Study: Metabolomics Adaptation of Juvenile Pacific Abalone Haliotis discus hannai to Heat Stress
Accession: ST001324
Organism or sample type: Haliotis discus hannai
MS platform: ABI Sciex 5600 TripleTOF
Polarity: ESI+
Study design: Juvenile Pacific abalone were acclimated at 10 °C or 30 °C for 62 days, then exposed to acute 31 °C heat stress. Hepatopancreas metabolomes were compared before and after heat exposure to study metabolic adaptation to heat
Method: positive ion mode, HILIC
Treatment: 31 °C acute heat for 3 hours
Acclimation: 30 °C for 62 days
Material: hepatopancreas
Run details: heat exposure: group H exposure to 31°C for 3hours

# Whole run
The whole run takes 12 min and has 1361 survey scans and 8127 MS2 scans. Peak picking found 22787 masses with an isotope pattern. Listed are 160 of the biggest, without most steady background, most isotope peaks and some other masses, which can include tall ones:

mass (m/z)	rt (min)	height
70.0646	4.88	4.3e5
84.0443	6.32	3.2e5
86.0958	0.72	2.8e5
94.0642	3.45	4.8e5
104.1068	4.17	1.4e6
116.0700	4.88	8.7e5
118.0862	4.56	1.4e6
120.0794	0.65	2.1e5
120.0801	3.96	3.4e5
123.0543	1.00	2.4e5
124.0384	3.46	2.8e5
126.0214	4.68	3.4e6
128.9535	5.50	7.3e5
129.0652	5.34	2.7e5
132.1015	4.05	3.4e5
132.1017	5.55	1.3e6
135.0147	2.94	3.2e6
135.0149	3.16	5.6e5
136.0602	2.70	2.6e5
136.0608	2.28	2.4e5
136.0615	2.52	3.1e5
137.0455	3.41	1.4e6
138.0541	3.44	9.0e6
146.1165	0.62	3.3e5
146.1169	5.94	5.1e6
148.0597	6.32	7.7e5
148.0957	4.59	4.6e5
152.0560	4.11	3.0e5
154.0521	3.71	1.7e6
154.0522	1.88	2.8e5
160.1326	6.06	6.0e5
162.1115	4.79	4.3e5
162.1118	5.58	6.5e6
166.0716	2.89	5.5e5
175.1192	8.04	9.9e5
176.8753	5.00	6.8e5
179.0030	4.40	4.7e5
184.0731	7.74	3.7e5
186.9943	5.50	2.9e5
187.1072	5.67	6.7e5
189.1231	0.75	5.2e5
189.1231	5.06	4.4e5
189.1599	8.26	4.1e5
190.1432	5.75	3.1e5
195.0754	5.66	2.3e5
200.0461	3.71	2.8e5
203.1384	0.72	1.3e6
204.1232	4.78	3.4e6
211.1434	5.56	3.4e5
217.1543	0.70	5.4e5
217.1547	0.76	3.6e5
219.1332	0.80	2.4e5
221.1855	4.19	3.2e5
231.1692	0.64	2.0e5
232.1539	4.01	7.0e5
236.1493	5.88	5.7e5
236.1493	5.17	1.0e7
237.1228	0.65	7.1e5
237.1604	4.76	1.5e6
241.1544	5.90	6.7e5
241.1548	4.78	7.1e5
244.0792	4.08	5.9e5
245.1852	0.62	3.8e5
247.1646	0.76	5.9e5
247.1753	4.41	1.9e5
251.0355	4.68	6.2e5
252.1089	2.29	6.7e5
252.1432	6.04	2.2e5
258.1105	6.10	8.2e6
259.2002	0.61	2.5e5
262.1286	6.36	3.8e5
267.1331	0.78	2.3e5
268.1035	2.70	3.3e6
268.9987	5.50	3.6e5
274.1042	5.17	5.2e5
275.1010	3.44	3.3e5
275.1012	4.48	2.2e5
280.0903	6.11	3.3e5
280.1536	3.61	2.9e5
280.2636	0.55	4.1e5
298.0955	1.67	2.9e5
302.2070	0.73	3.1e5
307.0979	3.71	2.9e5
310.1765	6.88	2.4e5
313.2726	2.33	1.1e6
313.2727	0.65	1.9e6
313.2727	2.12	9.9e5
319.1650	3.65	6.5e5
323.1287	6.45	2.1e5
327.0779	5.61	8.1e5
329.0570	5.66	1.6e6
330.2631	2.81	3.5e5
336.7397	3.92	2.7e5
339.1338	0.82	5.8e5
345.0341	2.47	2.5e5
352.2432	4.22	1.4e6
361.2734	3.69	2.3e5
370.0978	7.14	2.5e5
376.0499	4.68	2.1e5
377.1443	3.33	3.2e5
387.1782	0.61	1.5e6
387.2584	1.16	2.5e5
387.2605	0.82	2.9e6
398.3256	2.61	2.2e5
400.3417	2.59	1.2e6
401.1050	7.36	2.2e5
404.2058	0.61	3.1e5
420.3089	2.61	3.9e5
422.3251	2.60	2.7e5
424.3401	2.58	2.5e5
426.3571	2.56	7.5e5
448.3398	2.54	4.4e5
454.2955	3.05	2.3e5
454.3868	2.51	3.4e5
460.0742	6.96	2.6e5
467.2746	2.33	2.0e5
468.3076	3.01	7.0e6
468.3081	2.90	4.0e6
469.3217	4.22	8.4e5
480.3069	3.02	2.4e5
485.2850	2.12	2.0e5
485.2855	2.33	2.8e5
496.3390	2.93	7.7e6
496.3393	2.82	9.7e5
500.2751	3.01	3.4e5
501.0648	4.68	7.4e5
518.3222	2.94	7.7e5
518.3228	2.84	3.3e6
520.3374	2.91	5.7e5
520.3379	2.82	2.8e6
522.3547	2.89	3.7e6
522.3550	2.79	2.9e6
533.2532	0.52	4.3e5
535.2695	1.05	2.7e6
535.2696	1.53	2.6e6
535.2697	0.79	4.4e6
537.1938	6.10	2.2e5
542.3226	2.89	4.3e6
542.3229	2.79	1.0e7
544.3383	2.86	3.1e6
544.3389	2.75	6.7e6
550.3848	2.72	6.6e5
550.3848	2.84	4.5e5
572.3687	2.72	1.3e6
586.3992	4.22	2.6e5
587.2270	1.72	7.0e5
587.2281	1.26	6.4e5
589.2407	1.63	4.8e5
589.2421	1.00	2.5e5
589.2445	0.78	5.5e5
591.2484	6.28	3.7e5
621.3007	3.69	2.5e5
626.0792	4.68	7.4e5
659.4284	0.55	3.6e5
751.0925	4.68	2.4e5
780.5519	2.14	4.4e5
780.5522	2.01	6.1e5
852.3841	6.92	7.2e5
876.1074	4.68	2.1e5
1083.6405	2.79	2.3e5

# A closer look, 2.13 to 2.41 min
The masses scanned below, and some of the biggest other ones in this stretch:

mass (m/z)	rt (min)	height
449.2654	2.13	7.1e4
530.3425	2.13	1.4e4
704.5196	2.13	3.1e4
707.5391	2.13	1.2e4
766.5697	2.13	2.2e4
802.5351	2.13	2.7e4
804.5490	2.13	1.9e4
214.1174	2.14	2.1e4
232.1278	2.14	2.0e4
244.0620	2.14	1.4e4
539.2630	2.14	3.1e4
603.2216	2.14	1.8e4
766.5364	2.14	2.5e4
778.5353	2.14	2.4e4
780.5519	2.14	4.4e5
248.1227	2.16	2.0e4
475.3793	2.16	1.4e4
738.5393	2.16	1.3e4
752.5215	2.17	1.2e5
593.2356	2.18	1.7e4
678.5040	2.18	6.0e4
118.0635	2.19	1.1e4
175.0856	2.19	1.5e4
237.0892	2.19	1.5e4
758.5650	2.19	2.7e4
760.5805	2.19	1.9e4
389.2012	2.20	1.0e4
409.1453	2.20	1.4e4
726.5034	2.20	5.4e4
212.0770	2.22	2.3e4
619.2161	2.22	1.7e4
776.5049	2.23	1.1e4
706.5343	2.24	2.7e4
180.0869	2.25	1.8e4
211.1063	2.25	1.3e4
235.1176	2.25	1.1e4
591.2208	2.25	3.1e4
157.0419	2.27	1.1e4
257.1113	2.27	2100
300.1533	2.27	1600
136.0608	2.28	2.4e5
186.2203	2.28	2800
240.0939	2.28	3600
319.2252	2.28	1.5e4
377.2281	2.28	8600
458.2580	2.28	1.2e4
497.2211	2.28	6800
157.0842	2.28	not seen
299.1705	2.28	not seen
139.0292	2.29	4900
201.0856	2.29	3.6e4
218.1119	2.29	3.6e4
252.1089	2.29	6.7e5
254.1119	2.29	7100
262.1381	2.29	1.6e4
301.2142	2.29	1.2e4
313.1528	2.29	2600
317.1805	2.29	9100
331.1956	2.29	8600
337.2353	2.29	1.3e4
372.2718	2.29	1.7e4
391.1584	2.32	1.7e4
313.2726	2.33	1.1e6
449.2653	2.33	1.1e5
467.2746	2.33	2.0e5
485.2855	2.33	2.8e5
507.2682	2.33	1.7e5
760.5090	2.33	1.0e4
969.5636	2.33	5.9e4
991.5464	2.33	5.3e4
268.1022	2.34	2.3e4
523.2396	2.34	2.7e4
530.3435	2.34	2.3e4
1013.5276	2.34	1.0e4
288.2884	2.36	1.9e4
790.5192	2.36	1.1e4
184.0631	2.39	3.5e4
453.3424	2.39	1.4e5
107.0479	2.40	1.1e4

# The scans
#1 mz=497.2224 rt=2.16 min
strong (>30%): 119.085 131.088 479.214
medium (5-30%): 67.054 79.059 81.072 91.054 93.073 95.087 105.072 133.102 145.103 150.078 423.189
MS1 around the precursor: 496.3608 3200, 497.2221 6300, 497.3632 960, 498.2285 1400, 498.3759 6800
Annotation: Tentative formulas, best first: C22H33N4O9+ 0.24. Low-mass fragments fit 145.103 C11H13+, 131.088 C10H11+, 95.087 C7H11+, 81.072 C6H9+.

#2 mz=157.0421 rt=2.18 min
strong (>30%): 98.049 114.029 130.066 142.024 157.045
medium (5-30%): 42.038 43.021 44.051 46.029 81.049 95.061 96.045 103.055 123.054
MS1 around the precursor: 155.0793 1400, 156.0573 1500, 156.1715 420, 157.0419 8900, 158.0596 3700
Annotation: Ion formula probably C6H9N2OS+. This spectrum alone may not be enough to confirm it. Some main peaks are unassigned, so the spectrum may be mixed.

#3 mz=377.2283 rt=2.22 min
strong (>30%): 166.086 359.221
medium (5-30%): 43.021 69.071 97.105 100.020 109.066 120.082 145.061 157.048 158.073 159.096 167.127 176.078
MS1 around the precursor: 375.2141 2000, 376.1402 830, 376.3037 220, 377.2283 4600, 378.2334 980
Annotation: Tentative formulas, best first: C17H33N2O7+ 0.27; C18H29N6O3+ 0.14. Losses from the precursor: H2O to 359.221. Low-mass fragments fit 145.061 C5H9N2O3+, 120.082 C8H10N+, 69.071 C5H9+. Often a marker: 120.082 (phenylalanine immonium); isomers are possible.

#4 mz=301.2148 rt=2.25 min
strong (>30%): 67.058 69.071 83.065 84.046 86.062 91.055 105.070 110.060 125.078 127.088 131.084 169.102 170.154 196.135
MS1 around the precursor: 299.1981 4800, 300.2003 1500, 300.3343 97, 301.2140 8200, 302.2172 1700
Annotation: Ion formula probably C20H29O2+. Some main peaks are unassigned, so the spectrum may be mixed.

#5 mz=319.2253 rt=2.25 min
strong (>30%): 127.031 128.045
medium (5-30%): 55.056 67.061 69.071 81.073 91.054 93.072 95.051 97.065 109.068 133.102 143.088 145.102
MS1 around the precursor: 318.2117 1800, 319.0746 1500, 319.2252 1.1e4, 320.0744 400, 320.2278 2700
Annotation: Ion formula C20H31O3+; adduct and structure open.
Possible structures for C20H30O3 [M+H]+ (probability):
  CC12CCC(=O)C=C1CCC1C2CCC2(C)C1CC(O)C2(C)O: 0.05
  CC1CC2=CC(=O)CCC2(C)C2C(O)CC3(C)C(O)CCC3C12: 0.03
  CC12CCC(=O)C=C1CCC1C2C(CO)CC2(C)C(O)CCC12: 0.03
  not listed: 0.89
Peak formulas, by exact mass:
  55.056 C4H7+
  69.071 C5H9+
  91.054 C7H7+
  93.072 C7H9+
  95.051 C6H7O+
  97.065 C6H9O+
  133.102 C10H13+
  143.088 C11H11+
  145.102 C11H13+

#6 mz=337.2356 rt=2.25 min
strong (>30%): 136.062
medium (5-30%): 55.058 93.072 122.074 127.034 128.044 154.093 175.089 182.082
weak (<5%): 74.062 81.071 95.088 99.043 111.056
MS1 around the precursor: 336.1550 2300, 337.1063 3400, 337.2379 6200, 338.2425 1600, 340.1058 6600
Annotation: Ion formula C20H33O4+; adduct and structure open. Another ion of the same compound would help confirm this. Some main peaks are unassigned, so the spectrum may be mixed.

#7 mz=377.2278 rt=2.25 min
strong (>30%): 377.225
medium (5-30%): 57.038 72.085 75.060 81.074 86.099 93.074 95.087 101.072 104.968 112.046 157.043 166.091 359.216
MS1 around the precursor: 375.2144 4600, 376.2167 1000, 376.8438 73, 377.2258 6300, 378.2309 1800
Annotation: Low-mass fragments fit 101.072 C4H9N2O+, 95.087 C7H11+, 86.099 C5H12N+. Often a marker: 86.099 (leucine or isoleucine immonium); isomers are possible.

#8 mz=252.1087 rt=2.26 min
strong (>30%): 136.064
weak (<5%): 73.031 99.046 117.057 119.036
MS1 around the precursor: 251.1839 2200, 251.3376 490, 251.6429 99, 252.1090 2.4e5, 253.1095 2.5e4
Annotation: Neutral formula C10H13N5O3 ([M+H]+); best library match Deoxyadenosine, SMILES O1C(CO)C(O)CC1n1cnc2c(N)ncnc21. Alternative with the same formula: 5'-deoxyadenosine (CC1OC(n2cnc3c(N)ncnc32)C(O)C1O). (Nucleosides, nucleotides, and analogues / Purine nucleosides).
Peak formulas, by exact mass:
  99.046 C5H7O2+
  119.036 C5H3N4+
  136.064 C5H6N5+

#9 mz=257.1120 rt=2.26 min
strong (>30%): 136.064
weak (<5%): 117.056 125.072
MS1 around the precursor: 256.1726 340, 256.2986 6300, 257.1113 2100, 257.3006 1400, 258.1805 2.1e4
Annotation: Tentative formulas, best first: C11H17N2O5+ 0.66. If right, neutral C11H16N2O5, [M+H]+.

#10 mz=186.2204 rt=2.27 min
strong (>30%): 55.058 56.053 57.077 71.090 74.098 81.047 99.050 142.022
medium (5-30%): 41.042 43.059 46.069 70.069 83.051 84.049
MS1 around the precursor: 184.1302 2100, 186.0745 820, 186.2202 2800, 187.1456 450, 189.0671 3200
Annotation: Unknown.

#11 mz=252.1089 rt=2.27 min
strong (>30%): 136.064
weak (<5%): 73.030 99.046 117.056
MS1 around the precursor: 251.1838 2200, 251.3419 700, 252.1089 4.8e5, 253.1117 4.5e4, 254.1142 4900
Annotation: Neutral formula C10H13N5O3 ([M+H]+); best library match Deoxyadenosine, SMILES Nc1ncnc2c1ncn2C1CC(O)C(CO)O1. Ambiguous: 5'-deoxyadenosine (CC1OC(n2cnc3c(N)ncnc32)C(O)C1O) fits too. (Purine nucleosides).
Peak formulas, by exact mass:
  73.030 C3H5O2+
  99.046 C5H7O2+
  117.056 C5H9O3+
  136.064 C5H6N5+

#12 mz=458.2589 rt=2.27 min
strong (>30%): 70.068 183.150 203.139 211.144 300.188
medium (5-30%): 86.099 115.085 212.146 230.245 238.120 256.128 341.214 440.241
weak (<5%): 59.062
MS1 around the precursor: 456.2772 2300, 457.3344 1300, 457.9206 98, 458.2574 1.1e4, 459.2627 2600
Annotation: Ion C20H36N5O7+, likely [M+H]+ of C20H35N5O7; structure open. Likely class: Polypeptides.
Peak formulas, by exact mass:
  59.062 C2H7N2+
  86.099 C5H12N+
  238.120 C11H16N3O3+
  256.128 C6H18N5O6+
  300.188 C9H26N5O6+

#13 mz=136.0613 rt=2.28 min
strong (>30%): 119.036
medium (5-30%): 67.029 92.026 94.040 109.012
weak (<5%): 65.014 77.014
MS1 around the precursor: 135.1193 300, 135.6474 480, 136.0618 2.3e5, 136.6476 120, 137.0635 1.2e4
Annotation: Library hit: Adenine; C5H5N5; [M+H]+; Nc1ncnc2[nH]cnc12. (Organoheterocyclic compounds > Imidazopyrimidines).
Peak formulas, by exact mass:
  65.014 C3HN2+ (C2H5N3 lost)
  67.029 C3H3N2+ (C2H3N3 lost)
  92.026 C4H2N3+ (CH4N2 lost)
  94.040 C4H4N3+ (CH2N2 lost)
  119.036 C5H3N4+ (NH3 lost)

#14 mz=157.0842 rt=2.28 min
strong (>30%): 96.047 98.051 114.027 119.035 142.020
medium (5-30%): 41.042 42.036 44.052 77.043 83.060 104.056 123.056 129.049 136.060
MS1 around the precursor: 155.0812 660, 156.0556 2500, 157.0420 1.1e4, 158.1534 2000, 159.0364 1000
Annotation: Unknown.

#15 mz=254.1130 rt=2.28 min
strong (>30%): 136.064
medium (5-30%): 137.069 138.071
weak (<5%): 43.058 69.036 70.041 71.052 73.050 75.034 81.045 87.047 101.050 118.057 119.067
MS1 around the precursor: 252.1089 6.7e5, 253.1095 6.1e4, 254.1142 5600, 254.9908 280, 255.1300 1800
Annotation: Tentative formulas, best first: C11H16N3O4+ 0.13.

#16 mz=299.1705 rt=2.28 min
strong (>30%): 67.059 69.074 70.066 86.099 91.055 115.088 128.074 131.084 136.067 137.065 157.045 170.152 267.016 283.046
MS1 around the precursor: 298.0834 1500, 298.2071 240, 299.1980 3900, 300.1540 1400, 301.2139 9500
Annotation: Low-mass fragments fit 115.088 C5H11N2O+, 91.055 C7H7+, 86.099 C5H12N+, 70.066 C4H8N+. Often a marker: 91.055 (benzyl or tropylium), 86.099 (leucine or isoleucine immonium), 70.066 (proline immonium); isomers are possible.

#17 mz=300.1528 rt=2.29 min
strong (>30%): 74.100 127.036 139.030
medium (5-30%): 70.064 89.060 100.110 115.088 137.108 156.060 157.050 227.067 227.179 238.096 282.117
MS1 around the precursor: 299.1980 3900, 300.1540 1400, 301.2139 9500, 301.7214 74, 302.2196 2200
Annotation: Low-mass fragments fit 115.088 C5H11N2O+, 89.060 C4H9O2+, 70.064 C4H8N+. Often a marker: 89.060 (polyethylene glycol unit), 70.064 (proline immonium); isomers are possible.

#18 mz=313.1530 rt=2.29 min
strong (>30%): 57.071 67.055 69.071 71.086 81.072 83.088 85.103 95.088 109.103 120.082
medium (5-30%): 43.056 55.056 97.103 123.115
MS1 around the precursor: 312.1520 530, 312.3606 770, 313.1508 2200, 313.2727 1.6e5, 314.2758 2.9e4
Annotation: Low-mass fragments fit 120.082 C8H10N+, 109.103 C8H13+, 97.103 C7H13+, 85.103 C6H13+, 81.072 C6H9+, 71.086 C5H11+, 69.071 C5H9+, 67.055 C5H7+, 57.071 C4H9+, 55.056 C4H7+. Often a marker: 120.082 (phenylalanine immonium); isomers are possible. The spectrum may be mixed.

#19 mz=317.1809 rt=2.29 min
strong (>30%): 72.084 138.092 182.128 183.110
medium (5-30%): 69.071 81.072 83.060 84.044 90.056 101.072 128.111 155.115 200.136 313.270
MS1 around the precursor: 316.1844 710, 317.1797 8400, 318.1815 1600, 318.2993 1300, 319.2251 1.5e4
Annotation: Ion formula probably C13H25N4O5+. This spectrum alone may not be enough to confirm it.

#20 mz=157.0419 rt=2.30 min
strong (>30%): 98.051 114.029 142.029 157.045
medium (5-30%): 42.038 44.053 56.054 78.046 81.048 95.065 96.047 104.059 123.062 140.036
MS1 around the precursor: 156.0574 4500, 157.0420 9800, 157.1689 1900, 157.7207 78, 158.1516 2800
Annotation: Unassigned.

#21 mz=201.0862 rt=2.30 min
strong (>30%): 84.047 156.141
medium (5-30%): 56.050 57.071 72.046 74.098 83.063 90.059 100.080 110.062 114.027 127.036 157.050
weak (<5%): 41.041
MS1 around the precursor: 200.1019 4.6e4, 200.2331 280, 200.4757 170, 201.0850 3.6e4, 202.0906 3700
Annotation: Ion formula C8H13N2O4+; adduct and structure open. Another ion of the same compound would help confirm this. Some main peaks are unassigned, so the spectrum may be mixed.

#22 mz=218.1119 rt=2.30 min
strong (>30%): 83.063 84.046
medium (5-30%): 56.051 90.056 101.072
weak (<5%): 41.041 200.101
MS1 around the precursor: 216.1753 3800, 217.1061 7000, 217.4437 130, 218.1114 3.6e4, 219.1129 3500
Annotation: Ion C8H16N3O4+, likely [M+H]+ of C8H15N3O4; structure open. Likely class: Carboxylic acids and derivatives.
Possible structures for C8H15N3O4 [M+H]+ (probability):
  H-Gln-Ala-OH, CC(NC(=O)C(N)CCC(N)=O)C(=O)O: 0.39
  not listed: 0.61
Peak formulas, by exact mass:
  56.051 C3H6N+
  84.046 C4H6NO+
  90.056 C3H8NO2+
  101.072 C4H9N2O+

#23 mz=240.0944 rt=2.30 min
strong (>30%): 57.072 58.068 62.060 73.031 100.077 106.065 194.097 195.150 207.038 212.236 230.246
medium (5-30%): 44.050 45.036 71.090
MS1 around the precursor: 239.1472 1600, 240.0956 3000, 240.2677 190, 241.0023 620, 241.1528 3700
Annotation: Comes out with scan 22, and the two masses fit one molecule, C8H15N3O4, as [M+H]+ there and [M+Na]+ here. So this ion is probably C8H15N3NaO4+.

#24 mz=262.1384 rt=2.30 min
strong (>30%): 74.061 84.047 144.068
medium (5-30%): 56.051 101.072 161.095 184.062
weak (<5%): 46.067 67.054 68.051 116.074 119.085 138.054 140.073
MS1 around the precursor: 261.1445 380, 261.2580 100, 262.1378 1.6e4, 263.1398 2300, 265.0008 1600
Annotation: Ion C10H20N3O5+, likely [M+H]+ of C10H19N3O5; structure open. Likely class: Carboxylic acids and derivatives.
Possible structures for C10H19N3O5 [M+H]+ (probability):
  COC(=O)C(CCC(N)=O)NC(=O)C(N)C(C)O (in silico): 0.12
  not listed: 0.88
Peak formulas, by exact mass:
  56.051 C3H6N+
  74.061 C3H8NO+
  101.072 C4H9N2O+
  144.068 C6H10NO3+
  161.095 C6H13N2O3+
  184.062 C8H10NO4+

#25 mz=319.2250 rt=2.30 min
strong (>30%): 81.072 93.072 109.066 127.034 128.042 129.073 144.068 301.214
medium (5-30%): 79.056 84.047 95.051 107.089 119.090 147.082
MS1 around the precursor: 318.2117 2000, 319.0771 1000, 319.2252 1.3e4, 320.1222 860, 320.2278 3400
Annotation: Ion formula C20H31O3+; adduct and structure open. Some main peaks are unassigned, so the spectrum may be mixed.

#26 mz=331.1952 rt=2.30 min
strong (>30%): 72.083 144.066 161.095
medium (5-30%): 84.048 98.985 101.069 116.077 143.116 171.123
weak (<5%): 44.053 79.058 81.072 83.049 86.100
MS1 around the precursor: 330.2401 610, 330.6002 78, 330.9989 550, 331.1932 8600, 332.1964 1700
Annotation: Ion C14H27N4O5+, likely [M+H]+ of C14H26N4O5; structure open.
Possible structures for C14H26N4O5 [M+H]+ (probability):
  COC(=O)C(CCC(N)=O)NC(=O)C(NC(=O)C(C)N)C(C)C (in silico): 0.10
  not listed: 0.90
Peak formulas, by exact mass:
  72.083 C4H10N+
  144.066 C6H10NO3+
  161.095 C6H13N2O3+

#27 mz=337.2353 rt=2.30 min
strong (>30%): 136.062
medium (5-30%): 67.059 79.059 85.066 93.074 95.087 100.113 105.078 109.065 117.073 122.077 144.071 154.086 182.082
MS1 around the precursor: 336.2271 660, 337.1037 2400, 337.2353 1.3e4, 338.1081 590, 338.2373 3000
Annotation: Ion formula probably C20H33O4+. Another ion of the same compound would help confirm this. Some main peaks are unassigned, so the spectrum may be mixed.

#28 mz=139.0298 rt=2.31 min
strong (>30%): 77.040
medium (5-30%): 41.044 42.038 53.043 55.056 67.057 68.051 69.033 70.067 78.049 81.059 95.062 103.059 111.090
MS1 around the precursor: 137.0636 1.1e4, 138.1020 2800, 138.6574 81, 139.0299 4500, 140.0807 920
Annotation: No confident match or formula.

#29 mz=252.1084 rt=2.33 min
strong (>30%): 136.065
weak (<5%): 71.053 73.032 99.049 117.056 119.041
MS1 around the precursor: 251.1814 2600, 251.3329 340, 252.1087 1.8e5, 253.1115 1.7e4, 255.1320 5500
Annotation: Level 2: Deoxyadenosine | C10H13N5O3 | [M+H]+ | Nc1ncnc2c1ncn2C1CC(O)C(CO)O1 The isomer 5'-deoxyadenosine (CC1OC(n2cnc3c(N)ncnc32)C(O)C1O) fits about as well. (Nucleosides, nucleotides, and analogues / Purine nucleosides).
Peak formulas, by exact mass:
  117.056 C5H9O3+

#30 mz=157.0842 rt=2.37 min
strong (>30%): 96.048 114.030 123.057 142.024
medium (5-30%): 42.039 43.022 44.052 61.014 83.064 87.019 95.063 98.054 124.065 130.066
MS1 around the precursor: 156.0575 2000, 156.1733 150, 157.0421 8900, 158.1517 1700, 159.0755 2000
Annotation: No annotation.

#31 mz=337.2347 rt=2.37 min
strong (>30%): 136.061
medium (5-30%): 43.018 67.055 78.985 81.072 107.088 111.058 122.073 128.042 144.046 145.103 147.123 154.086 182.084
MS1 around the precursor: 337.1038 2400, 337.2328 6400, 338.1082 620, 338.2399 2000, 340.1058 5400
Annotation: Ion formula probably C20H33O4+. Another ion of the same compound would help confirm this. Some main peaks are unassigned, so the spectrum may be mixed.

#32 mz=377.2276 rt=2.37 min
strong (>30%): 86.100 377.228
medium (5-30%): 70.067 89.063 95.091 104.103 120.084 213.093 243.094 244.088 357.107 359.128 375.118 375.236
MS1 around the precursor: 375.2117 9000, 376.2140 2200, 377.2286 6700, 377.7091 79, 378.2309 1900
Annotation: Low-mass fragments fit 70.067 C4H8N+.

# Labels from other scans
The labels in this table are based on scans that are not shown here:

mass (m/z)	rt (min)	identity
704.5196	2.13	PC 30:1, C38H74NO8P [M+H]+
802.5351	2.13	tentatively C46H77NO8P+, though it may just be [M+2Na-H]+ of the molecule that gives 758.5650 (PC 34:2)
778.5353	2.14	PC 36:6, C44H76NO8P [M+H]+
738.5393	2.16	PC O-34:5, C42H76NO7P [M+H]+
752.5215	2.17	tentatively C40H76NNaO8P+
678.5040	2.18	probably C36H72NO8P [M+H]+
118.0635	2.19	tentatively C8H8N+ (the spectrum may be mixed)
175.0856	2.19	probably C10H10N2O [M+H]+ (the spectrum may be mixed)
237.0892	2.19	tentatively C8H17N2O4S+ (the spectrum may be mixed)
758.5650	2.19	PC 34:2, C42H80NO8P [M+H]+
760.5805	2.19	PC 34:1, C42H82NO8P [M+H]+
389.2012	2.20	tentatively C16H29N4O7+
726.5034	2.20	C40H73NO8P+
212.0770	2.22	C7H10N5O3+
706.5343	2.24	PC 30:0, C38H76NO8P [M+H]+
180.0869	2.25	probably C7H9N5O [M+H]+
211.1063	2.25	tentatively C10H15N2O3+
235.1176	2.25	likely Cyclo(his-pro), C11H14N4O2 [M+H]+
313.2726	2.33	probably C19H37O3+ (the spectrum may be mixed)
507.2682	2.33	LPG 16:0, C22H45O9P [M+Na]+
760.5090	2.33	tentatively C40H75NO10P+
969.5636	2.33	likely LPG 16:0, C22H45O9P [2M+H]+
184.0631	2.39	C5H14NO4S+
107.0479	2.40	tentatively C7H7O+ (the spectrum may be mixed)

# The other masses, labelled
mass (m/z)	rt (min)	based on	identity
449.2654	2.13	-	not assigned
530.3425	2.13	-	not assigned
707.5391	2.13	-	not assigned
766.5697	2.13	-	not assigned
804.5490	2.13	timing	probably [M+2Na-H]+ of the molecule that gives 760.5805 (PC 34:1)
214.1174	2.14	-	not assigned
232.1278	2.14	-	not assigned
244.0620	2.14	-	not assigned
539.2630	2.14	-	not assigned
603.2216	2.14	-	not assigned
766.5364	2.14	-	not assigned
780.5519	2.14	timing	probably [M+Na]+ of the molecule that gives 758.5650 (PC 34:2)
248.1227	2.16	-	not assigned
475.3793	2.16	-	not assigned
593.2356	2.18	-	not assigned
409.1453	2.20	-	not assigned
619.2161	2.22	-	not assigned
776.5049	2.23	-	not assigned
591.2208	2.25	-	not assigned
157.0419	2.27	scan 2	tentatively C6H9N2OS+ (the spectrum may be mixed)
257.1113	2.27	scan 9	not assigned
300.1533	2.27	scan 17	not assigned
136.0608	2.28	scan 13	putatively Adenine, C5H5N5 [M+H]+
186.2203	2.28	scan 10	not assigned
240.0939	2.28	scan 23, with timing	probably [M+Na]+ of the molecule that gives 218.1119 (C8H15N3O4)
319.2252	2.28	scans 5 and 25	C20H31O3+
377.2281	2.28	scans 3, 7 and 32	not assigned
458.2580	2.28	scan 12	probably C20H35N5O7 [M+H]+
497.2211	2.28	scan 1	not assigned
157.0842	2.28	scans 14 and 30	not assigned
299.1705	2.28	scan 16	not assigned
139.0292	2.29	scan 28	not assigned
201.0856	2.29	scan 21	probably C8H13N2O4+ (the spectrum may be mixed)
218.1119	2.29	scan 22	probably C8H15N3O4 [M+H]+
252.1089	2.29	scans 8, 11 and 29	putatively Deoxyadenosine or an isomer, C10H13N5O3 [M+H]+
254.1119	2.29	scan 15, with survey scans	probably an isotope peak of 252.1089
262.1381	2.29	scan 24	probably C10H19N3O5 [M+H]+
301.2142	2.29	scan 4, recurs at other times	tentatively C20H29O2+ (the spectrum may be mixed) (perhaps background, or a peak's tail)
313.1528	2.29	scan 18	not assigned
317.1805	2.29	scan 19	tentatively C13H25N4O5+
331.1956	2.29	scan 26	probably C14H26N4O5 [M+H]+
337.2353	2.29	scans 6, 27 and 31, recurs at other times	probably C20H33O4+ (the spectrum may be mixed) (perhaps background, or a peak's tail)
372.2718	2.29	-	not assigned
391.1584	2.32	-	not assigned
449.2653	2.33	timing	probably [M+H-2H2O]+ of the molecule that gives 969.5636 (likely LPG 16:0)
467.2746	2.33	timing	probably [M+H-H2O]+ of the molecule that gives 969.5636 (likely LPG 16:0)
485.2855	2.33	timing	probably [M+H]+ of the molecule that gives 507.2682 (LPG 16:0)
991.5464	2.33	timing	probably [2M+Na]+ of the molecule that gives 507.2682 (LPG 16:0)
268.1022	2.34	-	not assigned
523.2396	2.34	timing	probably [M+K]+ of the molecule that gives 507.2682 (LPG 16:0)
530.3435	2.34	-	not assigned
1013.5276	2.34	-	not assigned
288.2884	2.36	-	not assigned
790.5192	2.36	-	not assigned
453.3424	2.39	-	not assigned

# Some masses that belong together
- At 2.19 min, 2 masses probably come from one molecule, PC 34:2 (C42H80NO8P): 758.5650 [M+H]+ and 780.5519 [M+Na]+.
- At 2.19 min, 2 masses probably come from one molecule, PC 34:1 (C42H82NO8P): 760.5805 [M+H]+ and 804.5490 [M+2Na-H]+.
- At 2.29 min, 2 masses probably come from one molecule, C8H15N3O4: 218.1119 [M+H]+ and 240.0939 [M+Na]+.
- At 2.33 min, 4 masses probably come from one molecule, LPG 16:0 (C22H45O9P): 507.2682 [M+Na]+, 485.2855 [M+H]+, 523.2396 [M+K]+ and 991.5464 [2M+Na]+.
- At 2.33 min, 3 masses probably come from one molecule, likely LPG 16:0 (C22H45O9P): 969.5636 [2M+H]+, 467.2746 [M+H-H2O]+ and 449.2653 [M+H-2H2O]+.